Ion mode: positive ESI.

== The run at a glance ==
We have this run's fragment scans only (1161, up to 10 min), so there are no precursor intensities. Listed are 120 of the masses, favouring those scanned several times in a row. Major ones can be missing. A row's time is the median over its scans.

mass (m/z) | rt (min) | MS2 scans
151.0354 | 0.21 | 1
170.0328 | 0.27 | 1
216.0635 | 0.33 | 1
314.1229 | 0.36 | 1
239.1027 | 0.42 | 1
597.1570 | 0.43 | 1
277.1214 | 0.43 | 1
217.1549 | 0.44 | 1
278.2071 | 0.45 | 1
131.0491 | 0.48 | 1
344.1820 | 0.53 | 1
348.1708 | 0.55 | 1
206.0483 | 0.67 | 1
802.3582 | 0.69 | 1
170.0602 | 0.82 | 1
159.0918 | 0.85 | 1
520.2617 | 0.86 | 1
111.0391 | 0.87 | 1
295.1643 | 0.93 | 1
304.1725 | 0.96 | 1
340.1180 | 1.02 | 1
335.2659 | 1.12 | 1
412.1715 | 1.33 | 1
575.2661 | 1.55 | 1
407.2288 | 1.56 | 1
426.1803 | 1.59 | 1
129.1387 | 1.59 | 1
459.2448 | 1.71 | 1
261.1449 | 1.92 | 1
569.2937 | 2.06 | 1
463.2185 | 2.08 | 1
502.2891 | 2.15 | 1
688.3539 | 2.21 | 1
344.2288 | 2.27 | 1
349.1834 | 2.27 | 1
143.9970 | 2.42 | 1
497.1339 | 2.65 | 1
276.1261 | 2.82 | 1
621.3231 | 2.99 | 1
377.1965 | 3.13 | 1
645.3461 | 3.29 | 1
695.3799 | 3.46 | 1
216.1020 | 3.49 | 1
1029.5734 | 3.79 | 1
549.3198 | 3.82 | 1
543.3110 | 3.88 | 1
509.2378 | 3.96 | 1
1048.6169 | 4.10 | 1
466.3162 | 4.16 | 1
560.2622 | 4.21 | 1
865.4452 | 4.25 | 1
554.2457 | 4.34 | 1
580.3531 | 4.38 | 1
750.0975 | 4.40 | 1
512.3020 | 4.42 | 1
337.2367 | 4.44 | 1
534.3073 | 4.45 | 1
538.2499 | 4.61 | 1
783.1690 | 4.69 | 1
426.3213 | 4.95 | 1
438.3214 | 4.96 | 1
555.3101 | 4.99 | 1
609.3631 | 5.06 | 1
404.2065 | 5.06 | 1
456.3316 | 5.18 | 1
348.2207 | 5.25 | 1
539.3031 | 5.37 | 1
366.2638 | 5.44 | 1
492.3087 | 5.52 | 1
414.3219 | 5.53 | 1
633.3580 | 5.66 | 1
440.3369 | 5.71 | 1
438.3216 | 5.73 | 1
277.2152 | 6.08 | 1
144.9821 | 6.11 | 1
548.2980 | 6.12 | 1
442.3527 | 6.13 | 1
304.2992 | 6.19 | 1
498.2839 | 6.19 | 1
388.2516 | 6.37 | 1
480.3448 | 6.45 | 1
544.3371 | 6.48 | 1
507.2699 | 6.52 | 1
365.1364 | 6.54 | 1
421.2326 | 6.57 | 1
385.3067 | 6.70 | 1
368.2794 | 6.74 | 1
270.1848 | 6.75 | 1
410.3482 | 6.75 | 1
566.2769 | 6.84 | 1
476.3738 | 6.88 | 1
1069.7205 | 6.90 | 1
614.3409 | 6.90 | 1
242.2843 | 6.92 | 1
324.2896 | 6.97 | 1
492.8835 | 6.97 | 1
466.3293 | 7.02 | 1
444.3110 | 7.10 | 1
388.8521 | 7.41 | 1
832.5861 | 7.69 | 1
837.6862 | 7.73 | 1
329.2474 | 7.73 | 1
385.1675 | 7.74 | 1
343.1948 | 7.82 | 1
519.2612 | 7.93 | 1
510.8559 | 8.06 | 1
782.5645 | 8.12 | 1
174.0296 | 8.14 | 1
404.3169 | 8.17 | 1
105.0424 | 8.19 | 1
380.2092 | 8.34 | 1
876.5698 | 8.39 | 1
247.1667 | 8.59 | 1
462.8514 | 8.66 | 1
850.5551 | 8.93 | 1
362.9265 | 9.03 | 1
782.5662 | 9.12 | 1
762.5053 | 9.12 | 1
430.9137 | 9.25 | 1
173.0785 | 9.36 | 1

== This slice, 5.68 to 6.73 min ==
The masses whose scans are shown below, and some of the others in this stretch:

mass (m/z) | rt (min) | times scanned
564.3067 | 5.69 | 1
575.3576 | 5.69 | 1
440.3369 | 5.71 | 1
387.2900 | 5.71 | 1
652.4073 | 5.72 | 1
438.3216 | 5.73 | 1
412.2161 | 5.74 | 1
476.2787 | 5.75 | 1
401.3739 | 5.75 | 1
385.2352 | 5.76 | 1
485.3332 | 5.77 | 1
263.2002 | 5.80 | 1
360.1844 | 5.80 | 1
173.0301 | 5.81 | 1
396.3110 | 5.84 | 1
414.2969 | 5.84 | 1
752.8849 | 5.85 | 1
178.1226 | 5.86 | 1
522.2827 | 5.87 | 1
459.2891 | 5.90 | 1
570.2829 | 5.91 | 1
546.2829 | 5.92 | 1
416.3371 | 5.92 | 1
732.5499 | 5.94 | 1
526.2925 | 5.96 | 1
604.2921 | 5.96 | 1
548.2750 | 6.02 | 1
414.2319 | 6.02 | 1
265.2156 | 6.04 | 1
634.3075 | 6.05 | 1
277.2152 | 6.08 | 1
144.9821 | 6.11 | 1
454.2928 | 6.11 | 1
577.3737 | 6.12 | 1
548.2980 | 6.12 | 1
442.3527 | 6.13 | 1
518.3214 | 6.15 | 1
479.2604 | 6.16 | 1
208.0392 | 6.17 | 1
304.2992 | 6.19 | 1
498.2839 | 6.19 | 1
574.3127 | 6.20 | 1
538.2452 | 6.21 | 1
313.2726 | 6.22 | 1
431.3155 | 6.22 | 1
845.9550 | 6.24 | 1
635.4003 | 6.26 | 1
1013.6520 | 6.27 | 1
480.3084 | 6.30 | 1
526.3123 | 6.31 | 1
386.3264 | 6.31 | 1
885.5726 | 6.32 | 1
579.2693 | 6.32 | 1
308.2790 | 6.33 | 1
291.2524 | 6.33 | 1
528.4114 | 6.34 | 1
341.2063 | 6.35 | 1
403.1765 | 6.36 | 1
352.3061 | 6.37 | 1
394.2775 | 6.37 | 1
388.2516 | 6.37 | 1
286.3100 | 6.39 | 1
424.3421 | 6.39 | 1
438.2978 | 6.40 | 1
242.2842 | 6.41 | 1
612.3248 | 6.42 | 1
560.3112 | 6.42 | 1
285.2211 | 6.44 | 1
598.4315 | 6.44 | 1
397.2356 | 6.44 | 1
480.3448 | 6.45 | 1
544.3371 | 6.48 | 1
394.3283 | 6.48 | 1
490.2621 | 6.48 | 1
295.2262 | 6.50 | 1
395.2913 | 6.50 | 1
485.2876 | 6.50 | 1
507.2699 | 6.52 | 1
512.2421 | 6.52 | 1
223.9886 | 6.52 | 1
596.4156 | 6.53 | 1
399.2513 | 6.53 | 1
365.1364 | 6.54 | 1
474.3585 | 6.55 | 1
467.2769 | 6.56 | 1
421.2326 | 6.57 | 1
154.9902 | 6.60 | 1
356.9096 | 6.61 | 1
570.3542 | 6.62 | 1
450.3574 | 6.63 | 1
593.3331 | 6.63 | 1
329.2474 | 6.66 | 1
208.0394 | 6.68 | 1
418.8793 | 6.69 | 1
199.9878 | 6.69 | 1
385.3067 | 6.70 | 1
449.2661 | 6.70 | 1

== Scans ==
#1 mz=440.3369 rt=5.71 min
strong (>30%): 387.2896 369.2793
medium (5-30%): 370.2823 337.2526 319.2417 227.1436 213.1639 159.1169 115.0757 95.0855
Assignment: [M+NH4]+ of C25H42O5. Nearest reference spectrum Cholic Acid, Methyl Ester, COC(=O)CCC(C)C1CCC2C3C(O)CC4CC(O)CCC4(C)C3CC(O)C12C; the fit is partial, so an isomer is as likely.
Peak formulas, by exact mass:
  115.0757: C6H11O2+
  159.1169: C12H15+
  213.1639: C16H21+
  337.2526: C24H33O+
  369.2793: C25H37O2+
  387.2896: C25H39O3+ (2 H2O + NH3 lost)

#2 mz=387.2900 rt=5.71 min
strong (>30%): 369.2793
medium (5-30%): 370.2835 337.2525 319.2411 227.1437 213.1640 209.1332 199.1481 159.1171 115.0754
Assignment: Appears at about the same time as scan 1, and together they fit one molecule, C25H42O5, as [M+NH4]+ there and [M+H-2H2O]+ here. The ion is then C25H39O3+.
Peak formulas, by exact mass:
  115.0754: C6H11O2+
  159.1171: C12H15+
  199.1481: C15H19+ (C10H20O3 lost)
  209.1332: C16H17+
  213.1640: C16H21+ (C9H18O3 lost)
  227.1437: C16H19O+ (C9H20O2 lost)
  319.2411: C24H31+
  337.2525: C24H33O+
  369.2793: C25H37O2+ (H2O lost)

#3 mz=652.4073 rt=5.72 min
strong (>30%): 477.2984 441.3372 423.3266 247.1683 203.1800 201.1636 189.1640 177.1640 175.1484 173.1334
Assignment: Likely formula C35H54O10 ([M+NH4]+, ion C35H58NO10+). (p = 0.98).
Peak formulas, by exact mass:
  173.1334: C13H17+
  175.1484: C13H19+
  177.1640: C13H21+
  189.1640: C14H21+
  201.1636: C15H21+
  203.1800: C15H23+
  423.3266: C29H43O2+
  441.3372: C29H45O3+

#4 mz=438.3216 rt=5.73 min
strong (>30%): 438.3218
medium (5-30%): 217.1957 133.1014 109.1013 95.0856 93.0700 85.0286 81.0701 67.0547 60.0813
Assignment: acylcarnitine; CAR 18:3;O; C25H43NO5; [M+H]+.
Peak formulas, by exact mass:
  60.0813: C3H10N+
  67.0547: C5H7+
  81.0701: C6H9+
  85.0286: C4H5O2+
  93.0700: C7H9+
  95.0856: C7H11+
  109.1013: C8H13+
  133.1014: C10H13+
  217.1957: C16H25+
  438.3218: C25H44NO5+ (precursor)

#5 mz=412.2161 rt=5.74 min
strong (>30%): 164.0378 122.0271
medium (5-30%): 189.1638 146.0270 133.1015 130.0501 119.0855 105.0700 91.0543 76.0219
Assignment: Likely formula C21H33NO5S ([M+H]+, ion C21H34NO5S+). (p = 0.93).
Ranked candidates for C21H33NO5S [M+H]+:
  CCCCCCCC=CC=CC=CC(CC(=O)O)SCC(NC(C)=O)C(=O)O (in silico): 0.14
  CCCCCC=CC=CC=CC(CCCC(=O)O)SCC(NC(C)=O)C(=O)O (in silico): 0.03
  not listed: 0.83
Peak formulas, by exact mass:
  76.0219: C2H6NS+
  91.0543: C7H7+
  105.0700: C8H9+
  119.0855: C9H11+
  122.0271: C3H8NO2S+
  130.0501: C5H8NO3+
  133.1015: C10H13+
  146.0270: C5H8NO2S+
  164.0378: C5H10NO3S+
  189.1638: C14H21+

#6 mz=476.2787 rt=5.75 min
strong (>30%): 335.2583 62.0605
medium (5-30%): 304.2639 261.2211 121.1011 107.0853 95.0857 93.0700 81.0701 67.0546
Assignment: Comes out with scan 4, and together they fit one molecule, C25H43NO5, as [M+H]+ there and [M+K]+ here. Without that clue: Level 3: LPE 18:3 | C23H42NO7P | [M+H]+.
Peak formulas, by exact mass:
  62.0605: C2H8NO+
  67.0546: C5H7+
  81.0701: C6H9+
  93.0700: C7H9+
  95.0857: C7H11+
  107.0853: C8H11+
  121.1011: C9H13+
  261.2211: C18H29O+
  304.2639: C20H34NO+ (C3H9O6P lost)
  335.2583: C21H35O3+ (C2H8NO4P lost)

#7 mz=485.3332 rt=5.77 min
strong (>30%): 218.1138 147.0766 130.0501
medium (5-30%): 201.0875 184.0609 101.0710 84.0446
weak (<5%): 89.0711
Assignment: Ion formula C24H45N4O6+; adduct and structure open. (p = 0.97).
Peak formulas, by exact mass:
  84.0446: C4H6NO+
  89.0711: C3H9N2O+
  101.0710: C4H9N2O+
  130.0501: C5H8NO3+
  147.0766: C5H11N2O3+
  184.0609: C8H10NO4+
  201.0875: C8H13N2O4+
  218.1138: C8H16N3O4+

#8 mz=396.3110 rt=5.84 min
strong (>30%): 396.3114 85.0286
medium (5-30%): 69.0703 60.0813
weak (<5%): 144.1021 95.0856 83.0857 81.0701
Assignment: Ion formula C23H42NO4+; adduct and structure open. (p = 1.00). Likely class: Fatty Acyls.
Peak formulas, by exact mass:
  60.0813: C3H10N+
  69.0703: C5H9+
  85.0286: C4H5O2+
  396.3114: C23H42NO4+ (precursor)

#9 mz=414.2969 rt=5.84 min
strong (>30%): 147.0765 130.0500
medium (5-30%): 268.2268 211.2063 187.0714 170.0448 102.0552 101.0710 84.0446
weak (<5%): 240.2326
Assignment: Likely formula C21H39N3O5 ([M+H]+, ion C21H40N3O5+). (p = 0.95).
Ranked candidates for C21H39N3O5 [M+H]+:
  CCCCCCCCCCCCCC(=O)NC(CCC(N)=O)C(=O)NCC(=O)O (in silico): 0.09
  CCCCCCCCCCCCCC(=O)NCC(=O)NC(CCC(N)=O)C(=O)O (in silico): 0.08
  not listed: 0.83
Peak formulas, by exact mass:
  84.0446: C4H6NO+
  101.0710: C4H9N2O+
  102.0552: C4H8NO2+
  130.0500: C5H8NO3+
  147.0765: C5H11N2O3+
  170.0448: C7H8NO4+
  187.0714: C7H11N2O4+
  211.2063: C14H27O+
  240.2326: C15H30NO+ (C6H10N2O4 lost)
  268.2268: C16H30NO2+ (C5H10N2O3 lost)

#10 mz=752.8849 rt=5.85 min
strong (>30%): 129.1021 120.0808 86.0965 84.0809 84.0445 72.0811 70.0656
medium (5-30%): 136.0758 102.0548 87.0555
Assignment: Small ions: 136.0758 C8H10NO+, 120.0808 C8H10N+, 102.0548 C4H8NO2+, 87.0555 C3H7N2O+, 86.0965 C5H12N+, 84.0809 C5H10N+, 84.0445 C4H6NO+, 72.0811 C4H10N+, 70.0656 C4H8N+. No confident formula. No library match.

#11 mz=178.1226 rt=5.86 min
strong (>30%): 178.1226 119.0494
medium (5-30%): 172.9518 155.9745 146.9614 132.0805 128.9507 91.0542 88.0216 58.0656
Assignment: Ion formula C11H16NO+; adduct and structure open. (p = 1.00).
Ranked candidates for C11H16NO [M]+:
  trimethyl(phenacyl)azanium, C[N+](C)(C)CC(=O)c1ccccc1: 0.23
  (3-formylphenyl)methyl-trimethylazanium, C[N+](C)(C)Cc1cccc(C=O)c1: 0.18
  (2-formylphenyl)methyl-trimethylazanium, C[N+](C)(C)Cc1ccccc1C=O: 0.17
  (4-formylphenyl)methyl-trimethylazanium, C[N+](C)(C)Cc1ccc(C=O)cc1: 0.04
  not listed: 0.38
Peak formulas, by exact mass:
  58.0656: C3H8N+ (C8H8O lost)
  91.0542: C7H7+ (C4H9NO lost)
  119.0494: C8H7O+ (C3H9N lost)
  132.0805: C9H10N+ (C2H6O lost)
  178.1226: C11H16NO+ (precursor)

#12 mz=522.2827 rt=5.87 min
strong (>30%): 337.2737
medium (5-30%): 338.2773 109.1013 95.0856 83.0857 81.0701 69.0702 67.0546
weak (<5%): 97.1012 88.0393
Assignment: Ion formula C24H45NO9P+; adduct and structure open. (p = 0.99).
Peak formulas, by exact mass:
  67.0546: C5H7+
  69.0702: C5H9+
  81.0701: C6H9+
  83.0857: C6H11+
  88.0393: C3H6NO2+
  95.0856: C7H11+
  97.1012: C7H13+
  109.1013: C8H13+
  337.2737: C21H37O3+ (C3H8NO6P lost)

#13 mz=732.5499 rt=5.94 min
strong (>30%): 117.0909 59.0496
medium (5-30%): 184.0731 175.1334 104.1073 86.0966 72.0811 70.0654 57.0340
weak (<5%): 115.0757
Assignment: Ion formula C36H78NO13+; adduct and structure open. (p = 0.99).
Peak formulas, by exact mass:
  57.0340: C3H5O+
  59.0496: C3H7O+
  115.0757: C6H11O2+
  117.0909: C6H13O2+
  175.1334: C9H19O3+

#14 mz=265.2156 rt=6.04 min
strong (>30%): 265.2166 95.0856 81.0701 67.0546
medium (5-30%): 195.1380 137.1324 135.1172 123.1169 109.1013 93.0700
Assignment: Ion formula C17H29O2+; adduct and structure open. (p = 1.00).
Peak formulas, by exact mass:
  67.0546: C5H7+ (C12H22O2 lost)
  81.0701: C6H9+ (C11H20O2 lost)
  93.0700: C7H9+ (C10H20O2 lost)
  95.0856: C7H11+ (C10H18O2 lost)
  109.1013: C8H13+ (C9H16O2 lost)
  123.1169: C9H15+ (C8H14O2 lost)
  135.1172: C10H15+ (C7H14O2 lost)
  137.1324: C10H17+ (C7H12O2 lost)
  195.1380: C12H19O2+ (C5H10 lost)
  265.2166: C17H29O2+ (precursor)

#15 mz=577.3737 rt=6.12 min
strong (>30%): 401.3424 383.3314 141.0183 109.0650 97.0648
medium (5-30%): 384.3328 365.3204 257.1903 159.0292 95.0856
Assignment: Likely formula C33H52O8 ([M+H]+, ion C33H53O8+). (p = 0.92).
Peak formulas, by exact mass:
  95.0856: C7H11+
  97.0648: C6H9O+
  109.0650: C7H9O+
  141.0183: C6H5O4+
  159.0292: C6H7O5+
  257.1903: C18H25O+
  365.3204: C27H41+
  383.3314: C27H43O+ (C6H10O7 lost)
  401.3424: C27H45O2+ (C6H8O6 lost)

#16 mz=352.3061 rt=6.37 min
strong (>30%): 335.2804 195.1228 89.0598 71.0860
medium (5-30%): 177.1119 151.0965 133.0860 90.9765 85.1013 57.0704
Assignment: [M+NH4]+ of C18H38O5; a weak lead is 2-[2-[2-(2-decoxyethoxy)ethoxy]ethoxy]ethanol, CCCCCCCCCCOCCOCCOCCOCCO or something close to it. (p = 0.62).
Peak formulas, by exact mass:
  57.0704: C4H9+
  71.0860: C5H11+
  85.1013: C6H13+
  151.0965: C6H15O4+
  195.1228: C8H19O5+ (C10H23N lost)
  335.2804: C18H39O5+ (NH3 lost)

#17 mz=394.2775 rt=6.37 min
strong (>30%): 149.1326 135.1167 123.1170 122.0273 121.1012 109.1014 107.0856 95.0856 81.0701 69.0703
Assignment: Tentatively S-geranylgeranyl-cysteine, CC(C)=CCCC(C)=CCCC(C)=CCCC(C)=CCSCC(N)C(=O)O (C23H39NO2S, [M+H]+). (p = 0.57).
Ranked candidates for C23H39NO2S [M+H]+:
  S-geranylgeranyl-cysteine, CC(C)=CCCC(C)=CCCC(C)=CCCC(C)=CCSCC(N)C(=O)O: 0.57
  CC(C)=CCCC(C)=CCC(C=C(C)CCC=C(C)C)SCC(N)C(=O)O: 0.06
  CC(C)=CCCC(C)=CCCC(C)=CCCC(C)=CCNC(CS)C(=O)O: 0.05
  CC(C)=CCCC(C)=CCCC(C)=CCCC(C)=CCOC(=O)C(N)CS: 0.03
  not listed: 0.29
Peak formulas, by exact mass:
  69.0703: C5H9+
  81.0701: C6H9+
  95.0856: C7H11+
  107.0856: C8H11+
  109.1014: C8H13+
  121.1012: C9H13+
  122.0273: C3H8NO2S+
  123.1170: C9H15+
  135.1167: C10H15+
  149.1326: C11H17+

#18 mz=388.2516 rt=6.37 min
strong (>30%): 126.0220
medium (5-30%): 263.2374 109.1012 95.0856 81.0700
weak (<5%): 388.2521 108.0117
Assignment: Probably FA 18:2 amide of taurine, C20H37NO4S, as [M+H]+. (p = 0.82).
Peak formulas, by exact mass:
  81.0700: C6H9+
  95.0856: C7H11+
  109.1012: C8H13+
  126.0220: C2H8NO3S+
  263.2374: C18H31O+ (C2H7NO3S lost)
  388.2521: C20H38NO4S+ (precursor)

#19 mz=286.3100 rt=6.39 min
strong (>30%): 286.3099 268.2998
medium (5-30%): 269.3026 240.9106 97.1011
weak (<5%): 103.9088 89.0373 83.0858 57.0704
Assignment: [M+H]+ of C18H39NO; a weak lead is 1-aminooctadecan-4-ol, CCCCCCCCCCCCCCC(O)CCCN or something close to it. (p = 0.53).
Peak formulas, by exact mass:
  57.0704: C4H9+
  83.0858: C6H11+
  97.1011: C7H13+
  268.2998: C18H38N+ (H2O lost)
  286.3099: C18H40NO+ (precursor)

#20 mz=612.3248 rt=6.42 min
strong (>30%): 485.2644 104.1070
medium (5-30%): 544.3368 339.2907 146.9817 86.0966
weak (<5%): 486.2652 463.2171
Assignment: Small ions: 104.1070 C5H14NO+, 86.0966 C5H12N+. No confident formula. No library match.

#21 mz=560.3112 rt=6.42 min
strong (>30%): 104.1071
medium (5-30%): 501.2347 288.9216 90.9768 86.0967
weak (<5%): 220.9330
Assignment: Probably LPC 18:1, C26H52NO7P, as [M+K]+. This ion alone may not settle the call. (p = 0.88).
Peak formulas, by exact mass:
  86.0967: C5H12N+
  104.1071: C5H14NO+

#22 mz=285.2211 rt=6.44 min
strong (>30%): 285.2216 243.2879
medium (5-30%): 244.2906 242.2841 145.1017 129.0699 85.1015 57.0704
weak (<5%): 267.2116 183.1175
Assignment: Ion formula C20H29O+; adduct and structure open. A better scan would help confirm this. Much of the strong signal is not assigned to this ion.

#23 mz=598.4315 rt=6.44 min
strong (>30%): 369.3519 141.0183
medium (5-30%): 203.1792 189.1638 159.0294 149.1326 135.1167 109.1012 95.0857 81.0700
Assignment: Best ion formula, uncertain: C33H60NO8+. (p = 0.59).
Peak formulas, by exact mass:
  81.0700: C6H9+
  95.0857: C7H11+
  109.1012: C8H13+
  135.1167: C10H15+
  141.0183: C6H5O4+
  149.1326: C11H17+
  159.0294: C6H7O5+
  189.1638: C14H21+
  203.1792: C15H23+
  369.3519: C27H45+

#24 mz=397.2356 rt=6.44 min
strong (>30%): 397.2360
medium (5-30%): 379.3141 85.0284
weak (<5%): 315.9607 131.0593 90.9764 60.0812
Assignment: Small ions: 85.0284 C4H5O2+, 60.0812 C3H10N+. No confident formula. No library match.

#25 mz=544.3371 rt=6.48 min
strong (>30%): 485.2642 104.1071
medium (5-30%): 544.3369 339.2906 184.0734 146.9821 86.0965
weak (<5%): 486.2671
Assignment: Appears at about the same time as scan 21, and together they fit one molecule, C26H52NO7P, as [M+K]+ there and [M+Na]+ here. Lipid LPC 18:1 (C26H52NO7P, [M+Na]+), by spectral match.
Peak formulas, by exact mass:
  86.0965: C5H12N+
  104.1071: C5H14NO+
  146.9821: C2H5NaO4P+
  339.2906: C21H39O3+
  485.2642: C23H43NaO7P+ (C3H9N lost)
  544.3369: C26H52NNaO7P+ (precursor)

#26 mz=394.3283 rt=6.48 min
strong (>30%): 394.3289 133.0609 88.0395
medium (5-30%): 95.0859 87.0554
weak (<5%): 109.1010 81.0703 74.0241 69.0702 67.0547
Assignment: Small ions: 109.1010 C8H13+, 95.0859 C7H11+, 88.0395 C3H6NO2+, 87.0554 C3H7N2O+, 81.0703 C6H9+, 74.0241 C2H4NO2+, 69.0702 C5H9+, 67.0547 C5H7+. No confident formula. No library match.

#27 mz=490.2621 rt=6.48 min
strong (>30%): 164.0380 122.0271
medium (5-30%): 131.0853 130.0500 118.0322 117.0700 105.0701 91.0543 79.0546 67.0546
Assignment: Formula candidates: C27H40NO5S+, score 0.82. Under C27H40NO5S+: fragments: 164.0380 C5H10NO3S+, 131.0853 C10H11+, 130.0500 C5H8NO3+, 122.0271 C3H8NO2S+, 118.0322 C4H8NOS+, 117.0700 C9H9+, 105.0701 C8H9+, 91.0543 C7H7+, 79.0546 C6H7+, 67.0546 C5H7+. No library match.

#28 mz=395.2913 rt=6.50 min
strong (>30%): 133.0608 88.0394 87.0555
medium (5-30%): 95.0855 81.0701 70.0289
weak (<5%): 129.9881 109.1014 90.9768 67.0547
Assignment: A weak lead: FA 18:2 amide of asparagine, C22H38N2O4, [M+H]+. (p = 0.68).
Peak formulas, by exact mass:
  70.0289: C3H4NO+
  81.0701: C6H9+
  87.0555: C3H7N2O+
  88.0394: C3H6NO2+
  95.0855: C7H11+
  109.1014: C8H13+
  133.0608: C4H9N2O3+

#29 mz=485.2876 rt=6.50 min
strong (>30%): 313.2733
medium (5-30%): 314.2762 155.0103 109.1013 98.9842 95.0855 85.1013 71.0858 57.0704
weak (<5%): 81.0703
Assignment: Tentative: LPG 16:0 (C22H45O9P, [M+H]+). Branching and the place of the chain on the backbone are not determined.
Peak formulas, by exact mass:
  109.1013: C8H13+
  155.0103: C3H8O5P+
  313.2733: C19H37O3+ (C3H9O6P lost)

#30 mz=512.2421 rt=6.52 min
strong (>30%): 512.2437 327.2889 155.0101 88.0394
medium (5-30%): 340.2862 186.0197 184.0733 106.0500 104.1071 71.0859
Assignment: Small ions: 106.0500 C3H8NO3+, 104.1071 C5H14NO+, 88.0394 C3H6NO2+, 71.0859 C5H11+. No confident formula. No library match.

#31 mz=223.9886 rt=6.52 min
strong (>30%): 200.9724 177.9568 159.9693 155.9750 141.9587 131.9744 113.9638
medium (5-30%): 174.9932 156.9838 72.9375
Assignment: Likely inorganic or metal-containing ion. (p = 0.80)

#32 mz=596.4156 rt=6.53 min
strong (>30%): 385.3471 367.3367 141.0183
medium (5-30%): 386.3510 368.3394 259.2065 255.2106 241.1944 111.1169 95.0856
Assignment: Likely formula C33H54O8 ([M+NH4]+, ion C33H58NO8+). (p = 0.72).
Peak formulas, by exact mass:
  95.0856: C7H11+
  111.1169: C8H15+
  141.0183: C6H5O4+
  241.1944: C18H25+
  255.2106: C19H27+
  259.2065: C18H27O+
  367.3367: C27H43+
  385.3471: C27H45O+

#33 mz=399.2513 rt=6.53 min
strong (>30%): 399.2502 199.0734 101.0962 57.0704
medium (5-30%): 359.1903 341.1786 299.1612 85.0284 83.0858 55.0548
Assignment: Tentatively Tri(butoxyethyl)phosphate, CCCCOCCOP(=O)(OCCOCCCC)OCCOCCCC (C18H39O7P, [M+H]+). (p = 0.63). Likely class: Organic phosphoric acids and derivatives.
Ranked candidates for C18H39O7P [M+H]+:
  Tri(butoxyethyl)phosphate, CCCCOCCOP(=O)(OCCOCCCC)OCCOCCCC: 0.63
  tris(2-butan-2-yloxyethyl) phosphate, CCC(C)OCCOP(=O)(OCCOC(C)CC)OCCOC(C)CC: 0.05
  tris[2-(2-methylpropoxy)ethyl] phosphate, CC(C)COCCOP(=O)(OCCOCC(C)C)OCCOCC(C)C: 0.05
  not listed: 0.27
Peak formulas, by exact mass:
  55.0548: C4H7+
  57.0704: C4H9+
  83.0858: C6H11+
  85.0284: C4H5O2+
  101.0962: C6H13O+
  199.0734: C6H16O5P+
  299.1612: C12H28O6P+ (C6H12O lost)
  399.2502: C18H40O7P+ (precursor)

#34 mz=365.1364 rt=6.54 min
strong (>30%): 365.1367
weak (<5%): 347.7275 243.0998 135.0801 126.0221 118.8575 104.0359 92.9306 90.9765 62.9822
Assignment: Best ion formula, uncertain: C20H22NaO5+. A better scan would help confirm this.

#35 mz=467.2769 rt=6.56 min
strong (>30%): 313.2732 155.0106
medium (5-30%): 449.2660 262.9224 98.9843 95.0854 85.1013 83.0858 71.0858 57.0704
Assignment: Elutes with scan 29, and the two masses fit one molecule, C22H45O9P, as [M+H]+ there and [M+H-H2O]+ here. So this ion is probably C22H44O8P+.
Peak formulas, by exact mass:
  57.0704: C4H9+
  71.0858: C5H11+
  83.0858: C6H11+
  85.1013: C6H13+
  95.0854: C7H11+
  98.9843: H4O4P+
  155.0106: C3H8O5P+
  313.2732: C19H37O3+ (C3H7O5P lost)
  449.2660: C22H42O7P+ (H2O lost)

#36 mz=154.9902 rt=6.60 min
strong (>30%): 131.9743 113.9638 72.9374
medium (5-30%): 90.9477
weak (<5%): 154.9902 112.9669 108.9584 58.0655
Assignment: Likely inorganic or metal-containing ion. (p = 0.80)

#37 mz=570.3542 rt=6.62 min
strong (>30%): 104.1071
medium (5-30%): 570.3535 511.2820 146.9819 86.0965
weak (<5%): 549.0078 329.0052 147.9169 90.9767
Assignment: A weak lead: LPC 20:2, C28H54NO7P, [M+Na]+. (p = 0.53).
Peak formulas, by exact mass:
  86.0965: C5H12N+
  104.1071: C5H14NO+
  146.9819: C2H5NaO4P+
  511.2820: C25H45NaO7P+ (C3H9N lost)
  570.3535: C28H54NNaO7P+ (precursor)

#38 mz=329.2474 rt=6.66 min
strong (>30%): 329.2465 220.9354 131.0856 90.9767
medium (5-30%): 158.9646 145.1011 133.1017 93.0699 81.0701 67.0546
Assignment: Ion formula C22H33O2+; adduct and structure open.

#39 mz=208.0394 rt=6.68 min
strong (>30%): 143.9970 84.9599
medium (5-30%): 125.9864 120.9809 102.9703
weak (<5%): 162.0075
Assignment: Probably not a sample metabolite as such: calcium adduct ion, CaC7H10N3O2+. (p = 0.80)

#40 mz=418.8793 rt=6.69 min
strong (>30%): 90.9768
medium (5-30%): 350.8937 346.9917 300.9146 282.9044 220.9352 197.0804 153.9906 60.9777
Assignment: Likely inorganic or metal-containing ion. (p = 0.80)

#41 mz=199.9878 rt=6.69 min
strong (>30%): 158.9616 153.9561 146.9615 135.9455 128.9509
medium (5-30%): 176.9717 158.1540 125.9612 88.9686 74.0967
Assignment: Likely inorganic or metal-containing ion. (p = 0.80)

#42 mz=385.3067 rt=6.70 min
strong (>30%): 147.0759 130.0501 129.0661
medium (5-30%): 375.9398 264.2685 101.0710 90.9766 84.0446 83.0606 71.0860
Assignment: [M+H]+ of C21H40N2O4; probably Gln-C16:0, CCCCCCCCCCCCCCCC(=O)NC(CCC(N)=O)C(=O)O or a near isomer. (p = 0.87).
Peak formulas, by exact mass:
  71.0860: C5H11+
  83.0606: C4H7N2+
  84.0446: C4H6NO+
  101.0710: C4H9N2O+
  129.0661: C5H9N2O2+
  130.0501: C5H8NO3+
  147.0759: C5H11N2O3+
  264.2685: C18H34N+ (C3H7NO4 lost)

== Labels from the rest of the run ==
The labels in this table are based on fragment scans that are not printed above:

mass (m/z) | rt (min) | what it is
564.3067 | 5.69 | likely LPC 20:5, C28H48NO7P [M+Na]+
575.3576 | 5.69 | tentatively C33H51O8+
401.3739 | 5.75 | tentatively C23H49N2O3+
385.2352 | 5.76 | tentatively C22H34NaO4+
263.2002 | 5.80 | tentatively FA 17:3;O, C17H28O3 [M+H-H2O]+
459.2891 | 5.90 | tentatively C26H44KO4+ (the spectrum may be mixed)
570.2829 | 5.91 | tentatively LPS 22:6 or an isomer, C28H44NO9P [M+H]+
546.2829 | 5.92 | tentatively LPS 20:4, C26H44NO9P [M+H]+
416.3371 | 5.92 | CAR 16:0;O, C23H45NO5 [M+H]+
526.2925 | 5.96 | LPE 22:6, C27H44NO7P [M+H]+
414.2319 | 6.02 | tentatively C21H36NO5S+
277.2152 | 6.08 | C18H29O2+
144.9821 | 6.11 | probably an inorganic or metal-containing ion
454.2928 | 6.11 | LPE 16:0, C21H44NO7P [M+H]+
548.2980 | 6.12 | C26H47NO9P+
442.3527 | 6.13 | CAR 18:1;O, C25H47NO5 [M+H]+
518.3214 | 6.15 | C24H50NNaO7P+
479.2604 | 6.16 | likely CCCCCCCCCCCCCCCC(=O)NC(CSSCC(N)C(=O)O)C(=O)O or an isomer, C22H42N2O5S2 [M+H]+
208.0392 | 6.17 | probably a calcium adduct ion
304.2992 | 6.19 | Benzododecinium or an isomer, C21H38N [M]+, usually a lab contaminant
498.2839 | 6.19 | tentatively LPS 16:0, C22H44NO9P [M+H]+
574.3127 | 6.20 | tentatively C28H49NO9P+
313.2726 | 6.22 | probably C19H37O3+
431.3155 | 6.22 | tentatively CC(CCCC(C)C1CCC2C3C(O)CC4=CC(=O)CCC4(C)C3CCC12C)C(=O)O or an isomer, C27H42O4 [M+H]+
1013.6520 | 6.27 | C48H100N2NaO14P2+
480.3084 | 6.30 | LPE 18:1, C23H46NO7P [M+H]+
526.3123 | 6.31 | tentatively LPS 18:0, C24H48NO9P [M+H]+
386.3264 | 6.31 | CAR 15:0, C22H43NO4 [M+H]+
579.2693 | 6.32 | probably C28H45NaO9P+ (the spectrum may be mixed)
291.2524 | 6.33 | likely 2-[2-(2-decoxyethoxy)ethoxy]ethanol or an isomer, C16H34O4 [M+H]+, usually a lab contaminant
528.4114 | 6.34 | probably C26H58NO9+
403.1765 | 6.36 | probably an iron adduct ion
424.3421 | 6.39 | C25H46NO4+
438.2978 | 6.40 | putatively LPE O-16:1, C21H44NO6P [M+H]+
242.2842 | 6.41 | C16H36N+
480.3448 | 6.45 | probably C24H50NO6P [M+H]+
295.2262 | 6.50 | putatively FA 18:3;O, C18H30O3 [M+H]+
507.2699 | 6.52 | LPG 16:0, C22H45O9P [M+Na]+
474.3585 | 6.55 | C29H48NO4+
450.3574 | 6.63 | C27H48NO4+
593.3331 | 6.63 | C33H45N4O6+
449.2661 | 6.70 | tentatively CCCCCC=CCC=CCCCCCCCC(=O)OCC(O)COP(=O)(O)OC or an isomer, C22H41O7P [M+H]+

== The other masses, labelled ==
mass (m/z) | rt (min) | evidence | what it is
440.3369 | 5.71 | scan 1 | tentatively Cholic Acid, Methyl Ester or an isomer, C25H42O5 [M+NH4]+
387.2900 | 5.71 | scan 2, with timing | probably [M+H-2H2O]+ of the molecule that gives 440.3369 (tentatively Cholic Acid, Methyl Ester or an isomer)
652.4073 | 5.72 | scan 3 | probably C35H54O10 [M+NH4]+
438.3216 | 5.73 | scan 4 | CAR 18:3;O, C25H43NO5 [M+H]+
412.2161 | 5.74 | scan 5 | probably C21H33NO5S [M+H]+
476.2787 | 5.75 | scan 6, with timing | LPE 18:3, C23H42NO7P [M+H]+, though it may just be [M+K]+ of the molecule that gives 438.3216 (CAR 18:3;O)
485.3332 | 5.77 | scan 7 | C24H45N4O6+
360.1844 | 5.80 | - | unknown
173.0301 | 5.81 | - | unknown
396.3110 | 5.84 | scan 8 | C23H42NO4+
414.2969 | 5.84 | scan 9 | probably C21H39N3O5 [M+H]+
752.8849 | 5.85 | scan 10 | unknown
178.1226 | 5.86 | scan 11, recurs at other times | C11H16NO+ (perhaps background, or a peak's tail)
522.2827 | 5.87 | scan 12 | C24H45NO9P+
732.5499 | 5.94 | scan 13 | C36H78NO13+
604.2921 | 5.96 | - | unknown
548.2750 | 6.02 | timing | probably [M+Na]+ of the molecule that gives 526.2925 (LPE 22:6)
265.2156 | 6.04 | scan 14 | C17H29O2+
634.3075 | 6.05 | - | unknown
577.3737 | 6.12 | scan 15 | probably C33H52O8 [M+H]+
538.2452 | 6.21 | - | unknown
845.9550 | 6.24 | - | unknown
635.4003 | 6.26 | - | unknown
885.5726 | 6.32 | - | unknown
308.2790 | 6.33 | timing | probably [M+NH4]+ of the molecule that gives 291.2524 (likely 2-[2-(2-decoxyethoxy)ethoxy]ethanol or an isomer), usually a lab contaminant
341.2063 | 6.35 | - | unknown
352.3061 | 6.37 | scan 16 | tentatively 2-[2-[2-(2-decoxyethoxy)ethoxy]ethoxy]ethanol or an isomer, C18H38O5 [M+NH4]+, usually a lab contaminant
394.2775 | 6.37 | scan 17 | tentatively S-geranylgeranyl-cysteine, C23H39NO2S [M+H]+
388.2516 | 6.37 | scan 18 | likely FA 18:2 amide of taurine, C20H37NO4S [M+H]+
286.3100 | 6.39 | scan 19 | tentatively 1-aminooctadecan-4-ol or an isomer, C18H39NO [M+H]+
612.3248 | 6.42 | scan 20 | unknown
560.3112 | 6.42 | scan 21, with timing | probably [M+K]+ of the molecule that gives 544.3371 (putatively LPC 18:1)
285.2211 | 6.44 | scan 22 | probably C20H29O+ (the spectrum may be mixed)
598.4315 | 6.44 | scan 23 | tentatively C33H60NO8+
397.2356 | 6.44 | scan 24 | unknown
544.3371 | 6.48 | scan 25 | putatively LPC 18:1, C26H52NO7P [M+Na]+
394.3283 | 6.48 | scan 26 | unknown
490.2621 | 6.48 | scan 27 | unknown
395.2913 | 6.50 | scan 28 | tentatively FA 18:2 amide of asparagine, C22H38N2O4 [M+H]+
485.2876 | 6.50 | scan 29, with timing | probably [M+H]+ of the molecule that gives 507.2699 (LPG 16:0)
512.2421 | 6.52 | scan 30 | unknown
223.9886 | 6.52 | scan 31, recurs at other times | probably an inorganic or metal-containing ion (perhaps background, or a peak's tail)
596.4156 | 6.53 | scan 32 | probably C33H54O8 [M+NH4]+
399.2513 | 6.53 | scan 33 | tentatively Tri(butoxyethyl)phosphate, C18H39O7P [M+H]+, usually a lab contaminant
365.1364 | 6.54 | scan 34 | tentatively C20H22NaO5+
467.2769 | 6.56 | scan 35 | tentatively C22H44O8P+
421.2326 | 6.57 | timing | probably [M+Na]+ of the molecule that gives 399.2513 (tentatively Tri(butoxyethyl)phosphate), usually a lab contaminant
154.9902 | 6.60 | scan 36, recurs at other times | probably an inorganic or metal-containing ion (perhaps background, or a peak's tail)
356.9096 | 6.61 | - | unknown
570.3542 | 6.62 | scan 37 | tentatively LPC 20:2, C28H54NO7P [M+Na]+
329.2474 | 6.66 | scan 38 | probably C22H33O2+
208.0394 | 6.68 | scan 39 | probably a calcium adduct ion
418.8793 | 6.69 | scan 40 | probably an inorganic or metal-containing ion
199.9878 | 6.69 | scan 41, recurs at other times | probably an inorganic or metal-containing ion (perhaps background, or a peak's tail)
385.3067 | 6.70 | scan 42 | likely Gln-C16:0 or an isomer, C21H40N2O4 [M+H]+

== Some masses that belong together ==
- At 5.71 min, 2 masses probably come from one molecule, tentatively Cholic Acid, Methyl Ester or an isomer (C25H42O5): 440.3369 [M+NH4]+ and 387.2900 [M+H-2H2O]+.
- At 5.96 min, 2 masses probably come from one molecule, LPE 22:6 (C27H44NO7P): 526.2925 [M+H]+ and 548.2750 [M+Na]+.
- At 6.33 min, 2 masses probably come from one molecule, likely 2-[2-(2-decoxyethoxy)ethoxy]ethanol or an isomer (C16H34O4), usually a lab contaminant: 291.2524 [M+H]+ and 308.2790 [M+NH4]+.
- At 6.48 min, 2 masses probably come from one molecule, putatively LPC 18:1 (C26H52NO7P): 544.3371 [M+Na]+ and 560.3112 [M+K]+.
- At 6.52 min, 2 masses probably come from one molecule, LPG 16:0 (C22H45O9P): 507.2699 [M+Na]+ and 485.2876 [M+H]+.
- At 6.53 min, 2 masses probably come from one molecule, tentatively Tri(butoxyethyl)phosphate (C18H39O7P), usually a lab contaminant: 399.2513 [M+H]+ and 421.2326 [M+Na]+.